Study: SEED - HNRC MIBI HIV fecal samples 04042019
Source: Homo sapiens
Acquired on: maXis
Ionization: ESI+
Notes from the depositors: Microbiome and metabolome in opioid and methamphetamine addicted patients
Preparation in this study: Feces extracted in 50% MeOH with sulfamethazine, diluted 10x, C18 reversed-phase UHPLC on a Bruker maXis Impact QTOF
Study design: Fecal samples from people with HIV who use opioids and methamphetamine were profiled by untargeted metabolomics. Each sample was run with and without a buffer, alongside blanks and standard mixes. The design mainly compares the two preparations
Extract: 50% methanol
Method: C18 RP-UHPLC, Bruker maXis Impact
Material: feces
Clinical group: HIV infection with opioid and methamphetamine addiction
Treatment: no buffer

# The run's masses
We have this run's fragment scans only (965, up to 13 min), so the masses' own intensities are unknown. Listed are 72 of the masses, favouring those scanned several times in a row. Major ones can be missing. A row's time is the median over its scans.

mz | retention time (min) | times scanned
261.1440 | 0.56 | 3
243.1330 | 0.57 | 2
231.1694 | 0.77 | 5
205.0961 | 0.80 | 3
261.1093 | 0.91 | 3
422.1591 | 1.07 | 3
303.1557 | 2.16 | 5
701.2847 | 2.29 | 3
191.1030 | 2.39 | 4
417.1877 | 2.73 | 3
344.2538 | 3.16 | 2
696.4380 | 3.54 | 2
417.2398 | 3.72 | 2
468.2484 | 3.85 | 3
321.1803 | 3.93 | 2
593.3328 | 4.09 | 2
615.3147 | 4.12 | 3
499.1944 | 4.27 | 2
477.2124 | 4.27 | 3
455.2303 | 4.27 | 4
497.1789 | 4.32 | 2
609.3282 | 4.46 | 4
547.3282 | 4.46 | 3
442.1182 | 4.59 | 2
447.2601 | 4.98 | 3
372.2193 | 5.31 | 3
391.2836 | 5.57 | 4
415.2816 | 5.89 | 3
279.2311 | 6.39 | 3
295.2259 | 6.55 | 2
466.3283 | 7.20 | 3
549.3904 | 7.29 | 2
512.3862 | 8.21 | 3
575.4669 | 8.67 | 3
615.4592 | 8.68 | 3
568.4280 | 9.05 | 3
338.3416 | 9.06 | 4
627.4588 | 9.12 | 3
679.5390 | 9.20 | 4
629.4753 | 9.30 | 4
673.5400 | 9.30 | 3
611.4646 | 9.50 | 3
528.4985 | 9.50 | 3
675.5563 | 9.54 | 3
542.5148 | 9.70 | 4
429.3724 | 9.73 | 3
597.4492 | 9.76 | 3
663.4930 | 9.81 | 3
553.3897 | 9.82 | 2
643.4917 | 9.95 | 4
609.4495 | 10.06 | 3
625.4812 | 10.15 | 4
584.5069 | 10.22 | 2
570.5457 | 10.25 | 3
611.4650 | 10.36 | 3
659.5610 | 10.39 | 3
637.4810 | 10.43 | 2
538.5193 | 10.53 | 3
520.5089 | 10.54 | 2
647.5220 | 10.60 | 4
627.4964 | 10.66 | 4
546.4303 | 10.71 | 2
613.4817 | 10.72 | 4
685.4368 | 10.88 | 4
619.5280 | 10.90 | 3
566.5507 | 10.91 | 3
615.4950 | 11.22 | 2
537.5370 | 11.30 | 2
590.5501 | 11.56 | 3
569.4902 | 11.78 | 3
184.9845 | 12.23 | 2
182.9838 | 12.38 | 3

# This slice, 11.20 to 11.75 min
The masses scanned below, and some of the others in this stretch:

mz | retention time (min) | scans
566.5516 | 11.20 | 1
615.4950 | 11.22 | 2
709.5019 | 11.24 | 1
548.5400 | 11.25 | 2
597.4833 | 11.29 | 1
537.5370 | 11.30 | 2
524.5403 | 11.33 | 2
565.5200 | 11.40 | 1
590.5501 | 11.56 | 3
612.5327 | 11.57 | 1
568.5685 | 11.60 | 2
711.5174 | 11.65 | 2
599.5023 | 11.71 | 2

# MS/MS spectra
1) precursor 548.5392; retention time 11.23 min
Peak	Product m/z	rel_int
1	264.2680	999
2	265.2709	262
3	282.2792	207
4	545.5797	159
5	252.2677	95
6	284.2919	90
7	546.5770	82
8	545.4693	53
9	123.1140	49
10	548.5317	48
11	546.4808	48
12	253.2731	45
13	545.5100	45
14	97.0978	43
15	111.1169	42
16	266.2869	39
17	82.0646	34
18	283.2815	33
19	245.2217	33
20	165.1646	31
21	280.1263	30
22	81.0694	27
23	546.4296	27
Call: Level 3: Cer 18:1;O2/18:0 | C36H71NO3 | [M+H-H2O]+.
Peak formulas, by exact mass: 252.2677 C17H34N+; 284.2919 C18H38NO+; 548.5317 C36H70NO2+ precursor

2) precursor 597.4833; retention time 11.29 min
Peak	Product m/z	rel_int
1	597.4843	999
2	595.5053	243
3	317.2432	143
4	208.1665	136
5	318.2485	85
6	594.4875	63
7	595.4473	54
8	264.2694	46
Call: Ion formula probably C37H66NaO4+. This ion alone may not settle the call.

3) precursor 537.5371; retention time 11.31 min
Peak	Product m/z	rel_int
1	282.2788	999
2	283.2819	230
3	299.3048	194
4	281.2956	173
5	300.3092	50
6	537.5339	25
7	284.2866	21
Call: Ion formula probably C34H69N2O2+. A better scan would help confirm this.

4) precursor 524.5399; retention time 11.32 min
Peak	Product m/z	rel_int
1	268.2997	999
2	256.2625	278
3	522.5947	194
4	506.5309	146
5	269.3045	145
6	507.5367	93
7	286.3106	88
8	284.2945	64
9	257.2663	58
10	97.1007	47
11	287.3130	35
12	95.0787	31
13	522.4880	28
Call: Ion formula probably C34H70NO2+. This spectrum alone may not be enough to confirm it.

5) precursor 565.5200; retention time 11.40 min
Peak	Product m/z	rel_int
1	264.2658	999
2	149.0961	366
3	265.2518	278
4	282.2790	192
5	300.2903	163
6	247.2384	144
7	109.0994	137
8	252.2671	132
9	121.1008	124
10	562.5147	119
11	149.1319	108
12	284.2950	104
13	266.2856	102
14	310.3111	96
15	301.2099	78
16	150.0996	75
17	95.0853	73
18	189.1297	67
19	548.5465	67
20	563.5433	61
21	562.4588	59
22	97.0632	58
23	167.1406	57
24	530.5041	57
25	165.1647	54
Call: Ion formula probably C36H69O4+. Much of the strong signal is not assigned to this ion.

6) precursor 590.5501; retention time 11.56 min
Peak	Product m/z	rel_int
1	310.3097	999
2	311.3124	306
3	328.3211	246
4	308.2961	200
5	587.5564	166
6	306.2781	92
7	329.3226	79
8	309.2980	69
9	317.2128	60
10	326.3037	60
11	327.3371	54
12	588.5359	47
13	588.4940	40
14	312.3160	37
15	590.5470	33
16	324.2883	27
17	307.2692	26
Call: Ion formula C36H73NNaO3+; adduct and structure open. This ion alone may not settle the call.

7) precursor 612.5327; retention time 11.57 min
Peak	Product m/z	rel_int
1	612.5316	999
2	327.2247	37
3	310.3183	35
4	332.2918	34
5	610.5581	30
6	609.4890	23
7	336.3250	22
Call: Ion formula probably C38H71NNaO3+. This ion alone may not settle the call.
Peak formulas, by exact mass: 327.2247 C20H32NaO2+; 332.2918 C22H38NO+; 336.3250 C22H42NO+; 612.5316 C38H71NNaO3+ precursor

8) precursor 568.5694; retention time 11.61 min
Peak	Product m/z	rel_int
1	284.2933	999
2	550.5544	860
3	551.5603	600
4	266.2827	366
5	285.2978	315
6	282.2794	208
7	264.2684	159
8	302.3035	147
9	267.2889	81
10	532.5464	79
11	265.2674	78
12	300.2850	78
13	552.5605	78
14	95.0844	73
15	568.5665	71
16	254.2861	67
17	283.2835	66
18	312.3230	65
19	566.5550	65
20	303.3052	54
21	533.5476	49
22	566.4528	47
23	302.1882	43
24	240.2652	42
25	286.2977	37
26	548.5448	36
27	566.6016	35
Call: Probably Cer 36:0;O2, C36H73NO3, as [M+H]+.
Peak formulas, by exact mass: 95.0844 C7H11+; 240.2652 C16H34N+; 266.2827 C18H36N+; 284.2933 C18H38NO+; 302.3035 C18H40NO2+; 312.3230 C20H42NO+; 568.5665 C36H74NO3+ precursor

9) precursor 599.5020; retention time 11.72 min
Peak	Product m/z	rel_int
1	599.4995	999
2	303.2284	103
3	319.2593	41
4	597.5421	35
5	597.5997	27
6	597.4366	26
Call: Ion formula probably C39H67O4+.
Peak formulas, by exact mass: 303.2284 C20H31O2+; 319.2593 C21H35O2+; 599.4995 C39H67O4+ precursor

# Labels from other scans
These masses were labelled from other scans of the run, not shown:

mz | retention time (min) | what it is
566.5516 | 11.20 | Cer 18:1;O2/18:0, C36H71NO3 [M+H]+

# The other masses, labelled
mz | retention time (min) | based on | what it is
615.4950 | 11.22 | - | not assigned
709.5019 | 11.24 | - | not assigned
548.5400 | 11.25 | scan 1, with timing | probably [M+H-H2O]+ of the molecule that gives 566.5516 (Cer 18:1;O2/18:0)
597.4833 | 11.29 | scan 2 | tentatively C37H66NaO4+
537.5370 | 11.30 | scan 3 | tentatively C34H69N2O2+
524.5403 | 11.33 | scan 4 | tentatively C34H70NO2+
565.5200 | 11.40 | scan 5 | tentatively C36H69O4+ (the spectrum may be mixed)
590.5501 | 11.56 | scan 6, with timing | probably [M+Na]+ of the molecule that gives 568.5685 (likely Cer 36:0;O2)
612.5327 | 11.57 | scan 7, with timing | tentatively C38H71NNaO3+, though it may just be [M+2Na-H]+ of the molecule that gives 568.5685 (likely Cer 36:0;O2)
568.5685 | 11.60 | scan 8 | likely Cer 36:0;O2, C36H73NO3 [M+H]+
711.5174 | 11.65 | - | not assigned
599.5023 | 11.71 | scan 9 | tentatively C39H67O4+

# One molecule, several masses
- At 11.20 min, 2 masses probably come from one molecule, Cer 18:1;O2/18:0 (C36H71NO3): 566.5516 [M+H]+ and 548.5400 [M+H-H2O]+.
- At 11.60 min, 2 masses probably come from one molecule, likely Cer 36:0;O2 (C36H73NO3): 568.5685 [M+H]+ and 590.5501 [M+Na]+.